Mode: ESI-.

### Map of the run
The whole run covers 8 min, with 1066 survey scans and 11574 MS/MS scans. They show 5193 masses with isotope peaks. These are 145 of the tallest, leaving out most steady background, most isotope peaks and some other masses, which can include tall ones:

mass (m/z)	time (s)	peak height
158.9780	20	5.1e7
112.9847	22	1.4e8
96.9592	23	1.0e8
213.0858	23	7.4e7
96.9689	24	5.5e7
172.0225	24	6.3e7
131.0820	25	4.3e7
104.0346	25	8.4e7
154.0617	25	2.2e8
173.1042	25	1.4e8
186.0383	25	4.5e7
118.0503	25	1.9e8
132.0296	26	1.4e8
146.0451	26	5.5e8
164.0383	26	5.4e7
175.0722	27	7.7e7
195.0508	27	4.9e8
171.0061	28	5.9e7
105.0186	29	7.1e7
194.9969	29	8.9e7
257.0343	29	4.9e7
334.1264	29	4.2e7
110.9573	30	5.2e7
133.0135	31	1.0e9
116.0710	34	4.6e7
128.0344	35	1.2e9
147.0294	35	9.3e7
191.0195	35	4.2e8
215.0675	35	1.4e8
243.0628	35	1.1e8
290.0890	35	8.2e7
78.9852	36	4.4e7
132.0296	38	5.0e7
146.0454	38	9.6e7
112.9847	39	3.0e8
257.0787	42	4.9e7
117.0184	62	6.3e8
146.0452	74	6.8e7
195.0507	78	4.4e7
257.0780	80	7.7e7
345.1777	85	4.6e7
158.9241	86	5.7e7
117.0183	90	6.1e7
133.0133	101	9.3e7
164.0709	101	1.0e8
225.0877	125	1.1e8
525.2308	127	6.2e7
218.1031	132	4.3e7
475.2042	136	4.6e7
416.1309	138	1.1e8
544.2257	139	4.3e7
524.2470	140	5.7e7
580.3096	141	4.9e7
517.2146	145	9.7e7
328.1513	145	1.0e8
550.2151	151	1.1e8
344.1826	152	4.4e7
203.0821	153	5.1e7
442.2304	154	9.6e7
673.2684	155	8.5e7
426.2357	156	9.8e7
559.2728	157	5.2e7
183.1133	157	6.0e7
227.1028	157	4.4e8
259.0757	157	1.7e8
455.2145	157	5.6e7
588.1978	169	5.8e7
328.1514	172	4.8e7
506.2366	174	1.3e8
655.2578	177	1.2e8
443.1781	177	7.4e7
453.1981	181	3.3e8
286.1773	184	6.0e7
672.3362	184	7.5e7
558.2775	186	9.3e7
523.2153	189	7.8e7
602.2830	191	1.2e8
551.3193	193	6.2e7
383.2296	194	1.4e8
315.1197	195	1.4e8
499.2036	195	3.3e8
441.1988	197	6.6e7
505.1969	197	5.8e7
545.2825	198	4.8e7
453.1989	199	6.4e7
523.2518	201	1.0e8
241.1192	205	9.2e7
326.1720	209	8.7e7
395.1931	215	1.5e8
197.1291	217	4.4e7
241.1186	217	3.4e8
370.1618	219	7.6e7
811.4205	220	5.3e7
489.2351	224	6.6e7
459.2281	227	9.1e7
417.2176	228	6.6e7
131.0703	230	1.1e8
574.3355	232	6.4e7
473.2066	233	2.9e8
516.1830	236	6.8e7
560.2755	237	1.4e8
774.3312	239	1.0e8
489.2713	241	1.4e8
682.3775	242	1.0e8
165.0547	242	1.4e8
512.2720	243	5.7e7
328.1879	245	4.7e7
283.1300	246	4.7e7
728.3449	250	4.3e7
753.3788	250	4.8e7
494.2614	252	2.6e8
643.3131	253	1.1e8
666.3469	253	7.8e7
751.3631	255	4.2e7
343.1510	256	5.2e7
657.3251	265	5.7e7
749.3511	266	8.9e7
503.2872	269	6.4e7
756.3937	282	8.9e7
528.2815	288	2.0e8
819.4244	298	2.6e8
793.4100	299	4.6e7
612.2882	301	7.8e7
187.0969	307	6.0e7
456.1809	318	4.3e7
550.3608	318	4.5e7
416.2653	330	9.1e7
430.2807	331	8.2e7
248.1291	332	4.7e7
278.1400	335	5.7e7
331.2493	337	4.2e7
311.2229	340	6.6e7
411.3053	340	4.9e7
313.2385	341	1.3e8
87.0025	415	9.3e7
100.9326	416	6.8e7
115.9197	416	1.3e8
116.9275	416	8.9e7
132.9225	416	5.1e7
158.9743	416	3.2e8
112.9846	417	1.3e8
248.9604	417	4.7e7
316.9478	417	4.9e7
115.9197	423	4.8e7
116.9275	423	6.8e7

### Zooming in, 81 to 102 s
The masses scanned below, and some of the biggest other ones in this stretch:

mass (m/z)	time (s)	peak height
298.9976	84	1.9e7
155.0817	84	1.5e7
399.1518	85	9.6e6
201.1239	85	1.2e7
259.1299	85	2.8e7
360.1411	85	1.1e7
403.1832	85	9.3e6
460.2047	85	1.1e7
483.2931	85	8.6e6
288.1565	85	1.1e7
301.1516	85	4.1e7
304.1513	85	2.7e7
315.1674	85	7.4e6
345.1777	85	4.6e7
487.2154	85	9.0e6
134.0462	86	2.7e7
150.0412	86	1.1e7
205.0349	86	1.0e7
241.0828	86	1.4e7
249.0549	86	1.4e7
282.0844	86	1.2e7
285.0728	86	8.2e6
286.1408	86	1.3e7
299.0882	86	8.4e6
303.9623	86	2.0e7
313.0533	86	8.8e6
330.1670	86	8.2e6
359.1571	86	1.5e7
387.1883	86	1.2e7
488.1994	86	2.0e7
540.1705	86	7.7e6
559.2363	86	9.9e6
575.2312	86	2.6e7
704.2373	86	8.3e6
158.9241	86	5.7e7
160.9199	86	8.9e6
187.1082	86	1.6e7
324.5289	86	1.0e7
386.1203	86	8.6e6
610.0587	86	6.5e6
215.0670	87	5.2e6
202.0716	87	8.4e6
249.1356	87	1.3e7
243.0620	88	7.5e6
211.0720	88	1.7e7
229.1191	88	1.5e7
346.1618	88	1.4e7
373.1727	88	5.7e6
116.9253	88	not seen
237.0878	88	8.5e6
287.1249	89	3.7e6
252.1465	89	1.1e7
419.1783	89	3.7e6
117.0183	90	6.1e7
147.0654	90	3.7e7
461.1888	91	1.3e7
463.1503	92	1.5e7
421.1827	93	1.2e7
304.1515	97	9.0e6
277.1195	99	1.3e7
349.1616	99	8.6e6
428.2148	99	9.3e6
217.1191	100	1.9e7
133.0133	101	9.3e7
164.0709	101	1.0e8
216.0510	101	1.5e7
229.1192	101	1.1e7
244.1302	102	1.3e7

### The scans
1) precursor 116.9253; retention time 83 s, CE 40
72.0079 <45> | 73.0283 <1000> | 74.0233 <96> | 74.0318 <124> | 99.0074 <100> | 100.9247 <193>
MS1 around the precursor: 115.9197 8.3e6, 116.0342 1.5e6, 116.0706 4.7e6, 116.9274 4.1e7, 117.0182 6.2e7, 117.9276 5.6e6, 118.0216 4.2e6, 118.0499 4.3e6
No formula scored well. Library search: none. The spectrum may be mixed.

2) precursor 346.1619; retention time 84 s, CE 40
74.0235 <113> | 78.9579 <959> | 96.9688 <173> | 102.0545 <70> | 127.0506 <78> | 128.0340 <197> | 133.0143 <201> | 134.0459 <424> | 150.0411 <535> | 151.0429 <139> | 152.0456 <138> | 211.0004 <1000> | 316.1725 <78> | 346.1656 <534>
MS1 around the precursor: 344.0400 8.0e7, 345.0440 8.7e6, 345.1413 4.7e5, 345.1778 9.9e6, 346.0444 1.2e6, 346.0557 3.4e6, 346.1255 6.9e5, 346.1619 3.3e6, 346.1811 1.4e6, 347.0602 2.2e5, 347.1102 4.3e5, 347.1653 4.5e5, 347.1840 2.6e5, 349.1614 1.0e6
Small ions: 128.0340 C5H6NO3-, 102.0545 C4H8NO2-, 74.0235 C2H4NO2-. No formula scored well. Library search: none. The spectrum may be mixed.

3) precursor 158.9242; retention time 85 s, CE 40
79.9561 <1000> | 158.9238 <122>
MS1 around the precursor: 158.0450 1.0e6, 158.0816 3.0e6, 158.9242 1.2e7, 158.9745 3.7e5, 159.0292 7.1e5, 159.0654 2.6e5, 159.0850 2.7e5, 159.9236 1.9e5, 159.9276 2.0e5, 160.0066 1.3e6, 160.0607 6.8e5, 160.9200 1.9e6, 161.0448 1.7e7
Reads as inorganic or metal-containing ion. This scan alone may not settle the call.

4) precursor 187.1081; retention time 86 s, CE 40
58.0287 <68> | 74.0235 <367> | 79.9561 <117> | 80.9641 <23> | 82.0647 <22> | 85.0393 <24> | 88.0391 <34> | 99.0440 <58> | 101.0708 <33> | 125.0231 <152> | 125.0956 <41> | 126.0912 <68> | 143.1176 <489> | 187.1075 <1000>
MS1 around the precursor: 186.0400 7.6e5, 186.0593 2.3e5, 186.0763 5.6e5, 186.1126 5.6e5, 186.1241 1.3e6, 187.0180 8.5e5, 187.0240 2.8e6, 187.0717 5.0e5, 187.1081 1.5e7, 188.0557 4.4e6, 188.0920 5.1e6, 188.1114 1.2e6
Ion formula C8H15N2O3-; adduct and structure open. Likely class: Carboxylic acids and derivatives. This scan alone may not settle the call.
Assigned peaks:
  58.0287 = C2H4NO-
  74.0235 = C2H4NO2-
  82.0647 = C5H8N-
  85.0393 = C3H5N2O-
  88.0391 = C3H6NO2- loss of C5H9NO
  99.0440 = C5H7O2- loss of C3H8N2O
  101.0708 = C4H9N2O- loss of C4H6O2
  126.0912 = C7H12NO- loss of CH3NO2
  143.1176 = C7H15N2O- loss of CO2
  187.1075 = precursor

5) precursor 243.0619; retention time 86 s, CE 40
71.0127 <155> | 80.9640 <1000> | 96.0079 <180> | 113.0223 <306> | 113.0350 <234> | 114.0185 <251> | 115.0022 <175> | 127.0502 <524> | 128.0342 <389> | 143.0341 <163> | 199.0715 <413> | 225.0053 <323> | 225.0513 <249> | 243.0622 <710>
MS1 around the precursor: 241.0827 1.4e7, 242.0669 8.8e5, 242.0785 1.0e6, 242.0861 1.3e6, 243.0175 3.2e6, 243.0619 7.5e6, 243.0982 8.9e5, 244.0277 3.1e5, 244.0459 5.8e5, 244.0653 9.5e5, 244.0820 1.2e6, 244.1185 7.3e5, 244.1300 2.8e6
Ion formula C9H11N2O6-; adduct and structure open.
Assigned peaks:
  71.0127 = C3H3O2-
  96.0079 = C4H2NO2-
  113.0223 = C5H5O3-
  113.0350 = C4H5N2O2-
  114.0185 = C4H4NO3-
  115.0022 = C4H3O4-
  127.0502 = C5H7N2O2-
  128.0342 = C5H6NO3-
  143.0341 = C6H7O4-
  199.0715 = C8H11N2O4- loss of CO2
  225.0513 = C9H9N2O5- loss of H2O
  243.0622 = precursor

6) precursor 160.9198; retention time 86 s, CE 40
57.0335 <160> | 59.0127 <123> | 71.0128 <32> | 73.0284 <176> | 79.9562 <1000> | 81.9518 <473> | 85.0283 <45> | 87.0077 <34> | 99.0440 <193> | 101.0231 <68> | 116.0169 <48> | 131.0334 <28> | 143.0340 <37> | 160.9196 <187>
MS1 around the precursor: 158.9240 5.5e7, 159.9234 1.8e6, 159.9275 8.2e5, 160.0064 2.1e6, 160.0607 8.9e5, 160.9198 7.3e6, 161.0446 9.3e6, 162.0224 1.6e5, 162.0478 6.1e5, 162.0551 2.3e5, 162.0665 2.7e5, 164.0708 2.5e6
The ion at 79.9562 would be the monomer if this is a proton-bound dimer. No formula scored well. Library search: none. The spectrum may be mixed.

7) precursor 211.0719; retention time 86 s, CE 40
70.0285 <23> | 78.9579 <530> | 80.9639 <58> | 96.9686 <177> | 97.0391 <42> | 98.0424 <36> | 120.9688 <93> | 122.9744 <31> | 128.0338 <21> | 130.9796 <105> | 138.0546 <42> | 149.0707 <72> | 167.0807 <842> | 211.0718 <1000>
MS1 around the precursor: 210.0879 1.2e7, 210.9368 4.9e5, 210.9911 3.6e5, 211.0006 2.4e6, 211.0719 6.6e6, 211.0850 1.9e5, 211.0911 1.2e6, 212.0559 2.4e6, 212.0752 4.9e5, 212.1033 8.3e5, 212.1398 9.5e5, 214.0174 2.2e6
Ion formula C9H11N2O4-; adduct and structure open. Another ion of the same compound would help confirm this.

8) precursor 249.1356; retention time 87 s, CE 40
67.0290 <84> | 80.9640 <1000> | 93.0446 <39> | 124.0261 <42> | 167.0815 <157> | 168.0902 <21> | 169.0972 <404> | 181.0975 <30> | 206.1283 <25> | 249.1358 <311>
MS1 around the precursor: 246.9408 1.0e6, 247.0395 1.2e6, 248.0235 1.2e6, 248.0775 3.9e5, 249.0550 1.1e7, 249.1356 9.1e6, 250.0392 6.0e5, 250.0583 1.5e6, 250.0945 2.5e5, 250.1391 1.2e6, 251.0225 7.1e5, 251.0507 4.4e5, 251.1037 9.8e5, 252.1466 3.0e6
Ion C12H17N4O2-, likely [M-H]- of C12H18N4O2; structure open. The spectrum may be mixed.

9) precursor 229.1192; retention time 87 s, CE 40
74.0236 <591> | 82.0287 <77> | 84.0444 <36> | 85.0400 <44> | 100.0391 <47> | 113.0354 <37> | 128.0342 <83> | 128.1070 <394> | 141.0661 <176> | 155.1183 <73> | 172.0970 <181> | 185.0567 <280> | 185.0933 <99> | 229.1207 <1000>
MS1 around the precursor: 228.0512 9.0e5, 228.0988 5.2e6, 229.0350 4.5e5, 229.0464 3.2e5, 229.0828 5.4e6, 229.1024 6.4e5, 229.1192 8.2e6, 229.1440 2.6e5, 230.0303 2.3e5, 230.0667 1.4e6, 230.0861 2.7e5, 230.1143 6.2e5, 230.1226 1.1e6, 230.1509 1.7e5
Losses from the precursor: C2H2O3 to 155.1183. Small ions: 128.0342 C5H6NO3-, 85.0400 C3H5N2O-, 74.0236 C2H4NO2-. No formula scored well. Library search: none.

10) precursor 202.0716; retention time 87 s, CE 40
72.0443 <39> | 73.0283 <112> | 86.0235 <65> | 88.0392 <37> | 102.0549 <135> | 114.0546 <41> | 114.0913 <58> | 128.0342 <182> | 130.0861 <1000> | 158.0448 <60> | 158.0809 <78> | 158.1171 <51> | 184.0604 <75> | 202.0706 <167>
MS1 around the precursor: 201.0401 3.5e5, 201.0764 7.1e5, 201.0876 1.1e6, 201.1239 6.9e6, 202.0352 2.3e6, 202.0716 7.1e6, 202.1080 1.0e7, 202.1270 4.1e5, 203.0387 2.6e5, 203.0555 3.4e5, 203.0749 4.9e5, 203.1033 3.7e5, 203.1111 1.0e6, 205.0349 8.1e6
Ion formula C8H12NO5-; adduct and structure open. Likely class: Carboxylic acids and derivatives.
Assigned peaks:
  73.0283 = C3H5O2-
  86.0235 = C3H4NO2-
  102.0549 = C4H8NO2-
  114.0546 = C5H8NO2- loss of C3H4O3
  114.0913 = C6H12NO- loss of C2O4
  128.0342 = C5H6NO3- loss of C3H6O2
  130.0861 = C6H12NO2- loss of C2O3
  158.0448 = C6H8NO4- loss of C2H4O
  158.0809 = C7H12NO3- loss of CO2
  184.0604 = C8H10NO4- loss of H2O
  202.0706 = precursor

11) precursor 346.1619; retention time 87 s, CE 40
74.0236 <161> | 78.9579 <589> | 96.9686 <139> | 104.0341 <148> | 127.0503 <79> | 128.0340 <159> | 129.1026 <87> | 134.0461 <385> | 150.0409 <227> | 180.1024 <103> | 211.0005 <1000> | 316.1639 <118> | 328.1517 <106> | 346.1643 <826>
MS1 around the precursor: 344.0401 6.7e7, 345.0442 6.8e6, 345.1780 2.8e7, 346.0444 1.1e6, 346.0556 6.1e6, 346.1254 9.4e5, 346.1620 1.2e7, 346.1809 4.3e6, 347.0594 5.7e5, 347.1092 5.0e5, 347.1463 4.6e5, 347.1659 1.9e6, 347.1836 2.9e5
Small ions: 128.0340 C5H6NO3-, 104.0341 C3H6NO3-, 74.0236 C2H4NO2-. No formula scored well. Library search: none. The spectrum may be mixed.

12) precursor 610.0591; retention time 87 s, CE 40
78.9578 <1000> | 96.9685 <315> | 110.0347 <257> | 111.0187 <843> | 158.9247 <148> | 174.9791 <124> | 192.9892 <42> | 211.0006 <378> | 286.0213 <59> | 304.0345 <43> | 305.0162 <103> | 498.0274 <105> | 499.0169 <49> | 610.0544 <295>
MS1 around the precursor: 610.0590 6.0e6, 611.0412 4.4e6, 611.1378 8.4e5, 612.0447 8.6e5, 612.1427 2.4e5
Ion C18H22N5O15P2-, likely [M-H]- of C18H23N5O15P2; structure open. Likely class: Pyrimidine nucleotides.
Assigned peaks:
  78.9578 = O3P-
  96.9685 = H2O4P-
  110.0347 = C4H4N3O-
  111.0187 = C4H3N2O2-
  610.0544 = precursor
Candidates for C18H23N5O15P2 [M-H]-, with the chance of each:
  Nc1ccn(C2OC(COP(=O)(O)OC3C(COP(=O)=O)OC(n4ccc(=O)[nH]c4=O)C3O)C(O)C2O)c(=O)n1: 31%
  Nc1ccn(C2OC3COP(=O)(O)OC4C(COP(=O)(O)OC3C2O)OC(n2ccc(=O)[nH]c2=O)C4O)c(=O)n1: 22%
  something else: 47%

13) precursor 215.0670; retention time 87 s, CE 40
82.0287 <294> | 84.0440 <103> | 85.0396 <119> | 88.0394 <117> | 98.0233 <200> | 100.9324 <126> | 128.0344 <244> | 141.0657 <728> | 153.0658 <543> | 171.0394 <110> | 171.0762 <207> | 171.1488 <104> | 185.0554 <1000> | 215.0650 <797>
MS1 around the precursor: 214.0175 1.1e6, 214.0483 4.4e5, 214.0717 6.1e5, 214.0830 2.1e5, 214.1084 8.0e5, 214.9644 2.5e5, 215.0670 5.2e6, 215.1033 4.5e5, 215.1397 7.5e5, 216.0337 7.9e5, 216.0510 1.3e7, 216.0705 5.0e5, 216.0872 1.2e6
Ion formula C8H11N2O5-; adduct and structure open. Likely class: Carboxylic acids and derivatives.
Assigned peaks:
  82.0287 = C4H4NO-
  84.0440 = C4H6NO-
  85.0396 = C3H5N2O-
  88.0394 = C3H6NO2-
  98.0233 = C4H4NO2-
  128.0344 = C5H6NO3- loss of C3H5NO2
  141.0657 = C6H9N2O2- loss of C2H2O3
  153.0658 = C7H9N2O2- loss of CH2O3
  171.0394 = C6H7N2O4- loss of C2H4O
  171.0762 = C7H11N2O3- loss of CO2
  185.0554 = C7H9N2O4- loss of CH2O
  215.0650 = precursor

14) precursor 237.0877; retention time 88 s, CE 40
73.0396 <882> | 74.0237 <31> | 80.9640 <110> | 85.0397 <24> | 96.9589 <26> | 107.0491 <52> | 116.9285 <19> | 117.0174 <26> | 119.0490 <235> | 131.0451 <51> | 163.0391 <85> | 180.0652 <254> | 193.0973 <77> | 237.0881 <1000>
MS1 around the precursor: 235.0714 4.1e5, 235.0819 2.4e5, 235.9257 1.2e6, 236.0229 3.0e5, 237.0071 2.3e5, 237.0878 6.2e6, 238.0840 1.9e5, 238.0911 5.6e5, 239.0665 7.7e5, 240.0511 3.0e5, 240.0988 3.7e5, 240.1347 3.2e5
Level 2: Gly-Tyr | C11H14N2O4 | [M-H]- | NCC(O)=NC(Cc1ccc(O)cc1)C(=O)O. Class: Organic acids and derivatives > Carboxylic acids and derivatives.
Assigned peaks:
  73.0396 = C2H5N2O-
  74.0237 = C2H4NO2- glycinate
  85.0397 = C3H5N2O-
  107.0491 = C7H7O- from *Cc1ccc(O)cc1
  119.0490 = C8H7O-
  131.0451 = C4H7N2O3- from *C(N=C(O)CN)C(=O)O
  163.0391 = C9H7O3- from *C(Cc1ccc(O)cc1)C(=O)O
  180.0652 = C9H10NO3- loss of C2H3NO
  193.0973 = C10H13N2O2- loss of CO2
  237.0881 = precursor

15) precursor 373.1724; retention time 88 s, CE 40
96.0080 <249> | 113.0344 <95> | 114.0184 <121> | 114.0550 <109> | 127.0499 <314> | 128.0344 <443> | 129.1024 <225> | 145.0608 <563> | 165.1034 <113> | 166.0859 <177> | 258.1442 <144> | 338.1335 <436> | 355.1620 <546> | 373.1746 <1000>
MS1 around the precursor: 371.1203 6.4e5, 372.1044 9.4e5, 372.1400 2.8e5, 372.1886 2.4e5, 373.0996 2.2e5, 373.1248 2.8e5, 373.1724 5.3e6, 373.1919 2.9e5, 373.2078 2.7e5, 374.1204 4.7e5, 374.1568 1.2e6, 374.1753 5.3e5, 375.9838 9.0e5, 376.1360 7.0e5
Losses from the precursor: H2O + NH3 to 338.1335. Tentative formulas, best first: C15H25N4O7- 0.78. If right, neutral C15H26N4O7, [M-H]-. Under C15H25N4O7-: assigned product ions: 355.1620 C15H23N4O6-, 338.1335 C15H20N3O6-, 258.1442 C11H20N3O4-, 166.0859 C9H12NO2-, 145.0608 C5H9N2O3-, 129.1024 C6H13N2O-, 128.0344 C5H6NO3-, 127.0499 C5H7N2O2-, 114.0550 C5H8NO2-, 114.0184 C4H4NO3-, 113.0344 C4H5N2O2-, 96.0080 C4H2NO2-. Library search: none.

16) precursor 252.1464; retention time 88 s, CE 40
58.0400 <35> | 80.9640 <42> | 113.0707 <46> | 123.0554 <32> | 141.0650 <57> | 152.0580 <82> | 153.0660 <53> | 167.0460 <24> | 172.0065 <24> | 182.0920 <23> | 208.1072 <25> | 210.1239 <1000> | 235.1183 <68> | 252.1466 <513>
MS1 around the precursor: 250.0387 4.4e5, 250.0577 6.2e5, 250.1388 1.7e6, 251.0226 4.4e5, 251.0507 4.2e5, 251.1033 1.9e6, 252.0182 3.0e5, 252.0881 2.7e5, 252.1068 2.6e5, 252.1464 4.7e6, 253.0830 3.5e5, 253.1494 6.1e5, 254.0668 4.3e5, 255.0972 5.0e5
[M-H]- of C11H19N5O2; a weak lead is Verpacamide A, NC(N)=NCCCC1NC(=O)C2CCCN2C1=O or something close to it. Likely class: Carboxylic acids and derivatives.
Assigned peaks:
  113.0707 = C5H9N2O-
  141.0650 = C6H9N2O2-
  153.0660 = C7H9N2O2- loss of C4H9N3
  210.1239 = C10H16N3O2- loss of CH2N2
  235.1183 = C11H15N4O2- loss of NH3
  252.1466 = precursor

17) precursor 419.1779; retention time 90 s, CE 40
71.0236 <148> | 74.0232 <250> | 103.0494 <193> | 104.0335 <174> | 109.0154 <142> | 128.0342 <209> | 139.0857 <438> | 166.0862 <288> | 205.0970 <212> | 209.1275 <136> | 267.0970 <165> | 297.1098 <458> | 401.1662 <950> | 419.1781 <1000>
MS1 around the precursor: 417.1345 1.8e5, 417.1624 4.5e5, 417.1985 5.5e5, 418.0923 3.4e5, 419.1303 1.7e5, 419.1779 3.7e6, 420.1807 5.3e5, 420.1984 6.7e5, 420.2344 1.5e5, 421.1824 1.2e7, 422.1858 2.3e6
Ion formula C16H27N4O9-; adduct and structure open. Another ion of the same compound would help confirm this.
Assigned peaks:
  71.0236 = C2H3N2O-
  74.0232 = C2H4NO2-
  103.0494 = C3H7N2O2-
  104.0335 = C3H6NO3-
  128.0342 = C5H6NO3-
  139.0857 = C7H11N2O-
  166.0862 = C9H12NO2-
  205.0970 = C11H13N2O2-
  209.1275 = C11H17N2O2-
  267.0970 = C12H15N2O5-
  401.1662 = C16H25N4O8- loss of H2O
  419.1781 = precursor

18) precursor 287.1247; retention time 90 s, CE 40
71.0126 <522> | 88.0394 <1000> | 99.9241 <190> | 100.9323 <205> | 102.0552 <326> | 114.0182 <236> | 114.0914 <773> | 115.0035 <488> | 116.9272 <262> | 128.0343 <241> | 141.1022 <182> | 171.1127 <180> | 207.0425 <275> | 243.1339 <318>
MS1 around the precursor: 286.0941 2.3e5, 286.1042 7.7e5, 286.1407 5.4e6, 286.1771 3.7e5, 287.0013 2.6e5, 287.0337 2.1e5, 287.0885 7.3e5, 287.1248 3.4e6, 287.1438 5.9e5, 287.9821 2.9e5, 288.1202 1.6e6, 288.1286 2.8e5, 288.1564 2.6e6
Losses from the precursor: CO2 to 243.1339. Tentative formulas, best first: C12H19N2O6- 0.59. Under C12H19N2O6-: fragment formulas: 243.1339 C11H19N2O4-, 171.1127 C8H15N2O2-, 141.1022 C7H13N2O-, 128.0343 C5H6NO3-, 115.0035 C4H3O4-, 114.0914 C6H12NO-, 114.0182 C4H4NO3-, 102.0552 C4H8NO2-, 88.0394 C3H6NO2-, 71.0126 C3H3O2-. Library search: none.

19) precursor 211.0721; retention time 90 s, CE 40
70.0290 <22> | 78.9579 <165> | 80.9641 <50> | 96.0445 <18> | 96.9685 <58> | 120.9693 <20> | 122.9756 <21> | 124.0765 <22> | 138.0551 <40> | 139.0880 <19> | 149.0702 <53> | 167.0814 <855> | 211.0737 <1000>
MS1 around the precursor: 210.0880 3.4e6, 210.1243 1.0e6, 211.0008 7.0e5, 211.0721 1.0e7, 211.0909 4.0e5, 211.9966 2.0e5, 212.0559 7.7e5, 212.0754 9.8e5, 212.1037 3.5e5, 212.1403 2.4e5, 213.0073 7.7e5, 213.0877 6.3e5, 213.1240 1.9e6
Losses from the precursor: CO2 to 167.0814. Tentative formulas, best first: C9H11N2O4- 0.74; C7H16O5P- 0.22. If right, neutral C9H12N2O4, [M-H]-. Under C9H11N2O4-: assigned product ions: 167.0814 C8H11N2O2-, 149.0702 C8H9N2O-, 138.0551 C7H8NO2-. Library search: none.

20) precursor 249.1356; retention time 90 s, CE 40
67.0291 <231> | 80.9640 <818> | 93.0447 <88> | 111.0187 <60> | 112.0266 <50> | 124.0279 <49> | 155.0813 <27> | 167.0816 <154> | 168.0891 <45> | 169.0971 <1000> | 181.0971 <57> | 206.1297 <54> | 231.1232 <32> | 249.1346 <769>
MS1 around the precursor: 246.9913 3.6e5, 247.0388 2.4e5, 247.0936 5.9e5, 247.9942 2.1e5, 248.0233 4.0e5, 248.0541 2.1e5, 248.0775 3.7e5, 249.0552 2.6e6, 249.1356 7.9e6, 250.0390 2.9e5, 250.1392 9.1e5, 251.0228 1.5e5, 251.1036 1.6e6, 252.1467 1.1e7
[M-H]- of C12H18N4O2; a weak lead is Cyclo(histidyl-leucyl), CC(C)CC1NC(=O)C(Cc2cnc[nH]2)NC1=O or something close to it. Likely class: Carboxylic acids and derivatives.
Assigned peaks:
  67.0291 = C3H3N2-
  93.0447 = C5H5N2-
  111.0187 = C4H3N2O2-
  167.0816 = C8H11N2O2- loss of C4H6N2
  169.0971 = C8H13N2O2- loss of C4H4N2
  181.0971 = C9H13N2O2- loss of C3H4N2
  206.1297 = C11H16N3O- loss of HNCO
  249.1346 = precursor

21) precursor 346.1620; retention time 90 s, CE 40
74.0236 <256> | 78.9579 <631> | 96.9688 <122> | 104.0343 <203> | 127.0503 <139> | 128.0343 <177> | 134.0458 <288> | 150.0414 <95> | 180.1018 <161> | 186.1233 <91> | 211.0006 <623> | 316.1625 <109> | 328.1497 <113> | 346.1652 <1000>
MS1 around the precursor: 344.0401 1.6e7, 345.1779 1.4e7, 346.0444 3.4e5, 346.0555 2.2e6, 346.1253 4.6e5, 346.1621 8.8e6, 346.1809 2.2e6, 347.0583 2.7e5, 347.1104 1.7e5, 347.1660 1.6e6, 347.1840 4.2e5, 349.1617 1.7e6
Losses from the precursor: H2O to 328.1497. Small ions: 128.0343 C5H6NO3-, 104.0343 C3H6NO3-, 74.0236 C2H4NO2-. No formula scored well. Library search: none.

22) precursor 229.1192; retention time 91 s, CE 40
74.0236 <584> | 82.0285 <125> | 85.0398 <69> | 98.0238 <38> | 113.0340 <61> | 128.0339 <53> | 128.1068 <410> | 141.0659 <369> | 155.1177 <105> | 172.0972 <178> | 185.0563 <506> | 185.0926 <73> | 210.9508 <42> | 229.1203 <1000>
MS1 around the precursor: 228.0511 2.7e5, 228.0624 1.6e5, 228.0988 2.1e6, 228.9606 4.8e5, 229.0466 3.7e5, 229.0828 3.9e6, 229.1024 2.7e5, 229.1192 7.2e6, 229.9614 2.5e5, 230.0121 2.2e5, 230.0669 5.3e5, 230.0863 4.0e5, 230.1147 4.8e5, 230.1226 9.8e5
Losses from the precursor: C2H2O3 to 155.1177. Small ions: 128.0339 C5H6NO3-, 113.0340 C4H5N2O2-, 98.0238 C4H4NO2-, 85.0398 C3H5N2O-, 74.0236 C2H4NO2-. No formula scored well. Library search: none.

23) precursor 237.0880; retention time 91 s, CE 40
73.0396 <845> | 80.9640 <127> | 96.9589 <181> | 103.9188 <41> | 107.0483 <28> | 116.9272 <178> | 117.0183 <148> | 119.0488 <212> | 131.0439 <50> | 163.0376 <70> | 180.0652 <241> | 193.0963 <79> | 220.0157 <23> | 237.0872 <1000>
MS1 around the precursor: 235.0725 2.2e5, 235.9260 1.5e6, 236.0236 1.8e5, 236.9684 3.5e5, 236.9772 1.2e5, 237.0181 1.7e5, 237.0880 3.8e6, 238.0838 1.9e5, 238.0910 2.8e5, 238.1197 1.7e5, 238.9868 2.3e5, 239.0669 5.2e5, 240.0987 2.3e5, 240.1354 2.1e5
Formula C11H14N2O4, ion [M-H]-. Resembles Gly-Tyr (NCC(O)=NC(Cc1ccc(O)cc1)C(=O)O) but not peak for peak; possibly an isomer. Belongs to Organic acids and derivatives / Carboxylic acids and derivatives.
Assigned peaks:
  73.0396 = C2H5N2O-
  107.0483 = C7H7O-
  119.0488 = C8H7O-
  131.0439 = C4H7N2O3-
  163.0376 = C9H7O3- loss of C2H6N2O
  180.0652 = C9H10NO3- loss of C2H3NO
  193.0963 = C10H13N2O2- loss of CO2
  237.0872 = precursor

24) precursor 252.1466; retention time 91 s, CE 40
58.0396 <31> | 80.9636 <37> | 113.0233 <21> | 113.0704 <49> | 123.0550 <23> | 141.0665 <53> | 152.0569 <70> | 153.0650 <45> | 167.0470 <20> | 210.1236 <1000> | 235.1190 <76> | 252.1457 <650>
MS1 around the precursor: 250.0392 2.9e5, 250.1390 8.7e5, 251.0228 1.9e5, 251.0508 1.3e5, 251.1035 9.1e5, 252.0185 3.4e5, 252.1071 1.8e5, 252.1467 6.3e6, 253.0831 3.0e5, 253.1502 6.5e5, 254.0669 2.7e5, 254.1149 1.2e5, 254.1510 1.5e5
[M-H]- of C11H19N5O2; a weak lead is Verpacamide A, NC(N)=NCCCC1NC(=O)C2CCCN2C1=O or something close to it. Likely class: Carboxylic acids and derivatives.
Assigned peaks:
  113.0704 = C5H9N2O-
  141.0665 = C6H9N2O2-
  152.0569 = C5H6N5O-
  153.0650 = C7H9N2O2- loss of C4H9N3
  210.1236 = C10H16N3O2- loss of CH2N2
  235.1190 = C11H15N4O2- loss of NH3
  252.1457 = precursor

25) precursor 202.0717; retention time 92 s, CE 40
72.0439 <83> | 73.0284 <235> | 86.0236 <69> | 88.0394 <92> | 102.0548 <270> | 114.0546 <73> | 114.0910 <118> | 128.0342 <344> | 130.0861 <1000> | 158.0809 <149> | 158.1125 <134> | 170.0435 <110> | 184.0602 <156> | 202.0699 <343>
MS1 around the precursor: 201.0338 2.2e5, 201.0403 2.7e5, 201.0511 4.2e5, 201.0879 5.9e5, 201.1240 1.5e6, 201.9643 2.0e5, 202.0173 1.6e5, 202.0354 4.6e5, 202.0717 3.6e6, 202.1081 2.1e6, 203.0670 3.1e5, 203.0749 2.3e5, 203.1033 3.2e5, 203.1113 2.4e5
Ion formula C8H12NO5-; adduct and structure open. Likely class: Carboxylic acids and derivatives.
Assigned peaks:
  72.0439 = C3H6NO-
  73.0284 = C3H5O2-
  86.0236 = C3H4NO2-
  88.0394 = C3H6NO2-
  102.0548 = C4H8NO2-
  114.0546 = C5H8NO2- loss of C3H4O3
  114.0910 = C6H12NO- loss of C2O4
  128.0342 = C5H6NO3- loss of C3H6O2
  130.0861 = C6H12NO2- loss of C2O3
  158.0809 = C7H12NO3- loss of CO2
  170.0435 = C7H8NO4- loss of CH4O
  184.0602 = C8H10NO4- loss of H2O
  202.0699 = precursor

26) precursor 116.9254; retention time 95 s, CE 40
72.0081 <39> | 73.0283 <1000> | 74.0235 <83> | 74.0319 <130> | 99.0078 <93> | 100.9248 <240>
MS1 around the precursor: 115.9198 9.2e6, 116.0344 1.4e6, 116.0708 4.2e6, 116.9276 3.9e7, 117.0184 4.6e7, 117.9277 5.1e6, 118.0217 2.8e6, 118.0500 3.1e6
No formula scored well. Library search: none. The spectrum may be mixed.

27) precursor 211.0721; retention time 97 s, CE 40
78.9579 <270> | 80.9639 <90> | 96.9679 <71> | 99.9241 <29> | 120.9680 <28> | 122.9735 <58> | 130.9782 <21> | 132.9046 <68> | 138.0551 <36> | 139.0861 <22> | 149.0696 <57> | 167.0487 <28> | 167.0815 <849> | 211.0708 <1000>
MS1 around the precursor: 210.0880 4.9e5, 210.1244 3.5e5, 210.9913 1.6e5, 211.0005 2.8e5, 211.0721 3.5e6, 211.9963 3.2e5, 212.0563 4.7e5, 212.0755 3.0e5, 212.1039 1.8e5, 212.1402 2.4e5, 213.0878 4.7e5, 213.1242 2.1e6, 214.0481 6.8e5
Ion formula C9H11N2O4-; adduct and structure open. Another ion of the same compound would help confirm this.
Assigned peaks:
  138.0551 = C7H8NO2- loss of C2H3NO2
  149.0696 = C8H9N2O- loss of CH2O3
  167.0815 = C8H11N2O2- loss of CO2
  211.0708 = precursor

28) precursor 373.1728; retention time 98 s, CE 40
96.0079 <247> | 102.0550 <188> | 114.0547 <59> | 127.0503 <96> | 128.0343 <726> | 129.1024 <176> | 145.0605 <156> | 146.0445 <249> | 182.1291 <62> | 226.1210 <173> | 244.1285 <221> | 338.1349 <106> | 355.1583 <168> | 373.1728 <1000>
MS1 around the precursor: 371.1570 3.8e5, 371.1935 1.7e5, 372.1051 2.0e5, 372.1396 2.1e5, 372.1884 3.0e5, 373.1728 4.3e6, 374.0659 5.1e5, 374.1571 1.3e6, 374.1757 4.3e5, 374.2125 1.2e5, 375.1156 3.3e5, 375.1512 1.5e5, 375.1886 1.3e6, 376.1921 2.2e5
Ion formula C15H25N4O7-; adduct and structure open. Likely class: Polypeptides.
Assigned peaks:
  96.0079 = C4H2NO2-
  102.0550 = C4H8NO2-
  114.0547 = C5H8NO2-
  127.0503 = C5H7N2O2-
  128.0343 = C5H6NO3-
  129.1024 = C6H13N2O-
  145.0605 = C5H9N2O3-
  146.0445 = C5H8NO4-
  182.1291 = C9H16N3O-
  244.1285 = C10H18N3O4-
  338.1349 = C15H20N3O6- loss of H2O + NH3
  355.1583 = C15H23N4O6- loss of H2O
  373.1728 = precursor

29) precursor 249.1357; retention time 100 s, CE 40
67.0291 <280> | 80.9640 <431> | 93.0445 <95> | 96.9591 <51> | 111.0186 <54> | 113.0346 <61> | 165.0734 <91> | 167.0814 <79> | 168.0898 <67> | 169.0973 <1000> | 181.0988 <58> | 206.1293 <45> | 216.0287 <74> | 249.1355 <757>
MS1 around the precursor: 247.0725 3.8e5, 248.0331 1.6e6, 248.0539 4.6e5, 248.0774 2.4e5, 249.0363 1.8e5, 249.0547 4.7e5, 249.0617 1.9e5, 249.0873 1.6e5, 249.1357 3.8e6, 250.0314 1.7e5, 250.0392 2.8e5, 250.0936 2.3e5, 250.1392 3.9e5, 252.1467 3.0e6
Ion C12H17N4O2-, likely [M-H]- of C12H18N4O2; structure open. Likely class: Carboxylic acids and derivatives.
Assigned peaks:
  67.0291 = C3H3N2-
  93.0445 = C5H5N2-
  111.0186 = C4H3N2O2-
  113.0346 = C4H5N2O2-
  167.0814 = C8H11N2O2- loss of C4H6N2
  169.0973 = C8H13N2O2- loss of C4H4N2
  206.1293 = C11H16N3O- loss of HNCO
  249.1355 = precursor
Candidates for C12H18N4O2 [M-H]-, with the chance of each:
  Cyclo(histidyl-leucyl), CC(C)CC1NC(=O)C(Cc2cnc[nH]2)NC1=O: 44%
  something else: 56%

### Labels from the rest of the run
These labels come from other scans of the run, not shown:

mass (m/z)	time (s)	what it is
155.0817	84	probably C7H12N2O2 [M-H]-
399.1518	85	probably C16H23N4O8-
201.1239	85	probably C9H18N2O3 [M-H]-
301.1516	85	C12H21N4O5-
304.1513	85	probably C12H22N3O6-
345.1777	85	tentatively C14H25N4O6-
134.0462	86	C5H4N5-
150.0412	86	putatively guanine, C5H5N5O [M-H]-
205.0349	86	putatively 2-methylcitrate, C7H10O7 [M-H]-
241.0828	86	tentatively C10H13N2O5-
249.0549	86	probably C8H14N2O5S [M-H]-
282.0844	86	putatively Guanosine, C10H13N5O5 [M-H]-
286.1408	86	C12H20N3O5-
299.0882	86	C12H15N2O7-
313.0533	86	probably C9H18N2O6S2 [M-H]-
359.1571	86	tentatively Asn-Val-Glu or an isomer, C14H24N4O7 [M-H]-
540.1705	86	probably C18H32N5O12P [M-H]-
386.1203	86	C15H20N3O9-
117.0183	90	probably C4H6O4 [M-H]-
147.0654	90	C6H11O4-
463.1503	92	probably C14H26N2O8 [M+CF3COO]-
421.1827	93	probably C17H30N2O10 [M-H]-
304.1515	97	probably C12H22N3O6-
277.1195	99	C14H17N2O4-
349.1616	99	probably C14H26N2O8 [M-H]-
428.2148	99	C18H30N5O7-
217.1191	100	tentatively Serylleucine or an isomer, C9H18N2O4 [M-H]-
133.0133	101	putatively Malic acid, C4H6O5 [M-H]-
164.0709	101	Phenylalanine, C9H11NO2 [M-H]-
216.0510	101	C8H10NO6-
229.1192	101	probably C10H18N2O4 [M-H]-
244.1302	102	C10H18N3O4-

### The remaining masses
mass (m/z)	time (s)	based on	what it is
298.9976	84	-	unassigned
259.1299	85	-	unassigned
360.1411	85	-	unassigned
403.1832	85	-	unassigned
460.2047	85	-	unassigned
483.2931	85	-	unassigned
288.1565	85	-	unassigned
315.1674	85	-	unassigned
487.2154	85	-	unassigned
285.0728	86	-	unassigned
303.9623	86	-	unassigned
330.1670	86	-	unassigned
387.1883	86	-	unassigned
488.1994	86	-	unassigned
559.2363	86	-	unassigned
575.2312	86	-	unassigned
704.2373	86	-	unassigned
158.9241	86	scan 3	probably an inorganic or metal-containing ion
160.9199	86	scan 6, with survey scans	probably an isotope peak of 158.9241
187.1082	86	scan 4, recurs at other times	probably C8H15N2O3- (perhaps background, or a peak's tail)
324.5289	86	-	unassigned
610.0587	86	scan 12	probably C18H23N5O15P2 [M-H]-
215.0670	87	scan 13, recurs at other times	C8H11N2O5- (perhaps background, or a peak's tail)
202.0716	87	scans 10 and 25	C8H12NO5-
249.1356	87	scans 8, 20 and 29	tentatively Cyclo(histidyl-leucyl) or an isomer, C12H18N4O2 [M-H]-
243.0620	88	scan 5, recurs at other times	C9H11N2O6- (perhaps background, or a peak's tail)
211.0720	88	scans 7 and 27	probably C9H11N2O4-
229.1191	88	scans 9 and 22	unassigned
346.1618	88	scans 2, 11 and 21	unassigned
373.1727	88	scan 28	C15H25N4O7-
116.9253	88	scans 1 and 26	unassigned
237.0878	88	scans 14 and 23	putatively Gly-Tyr, C11H14N2O4 [M-H]-
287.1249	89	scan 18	unassigned
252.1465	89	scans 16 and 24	tentatively Verpacamide A or an isomer, C11H19N5O2 [M-H]-
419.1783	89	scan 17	probably C16H27N4O9-
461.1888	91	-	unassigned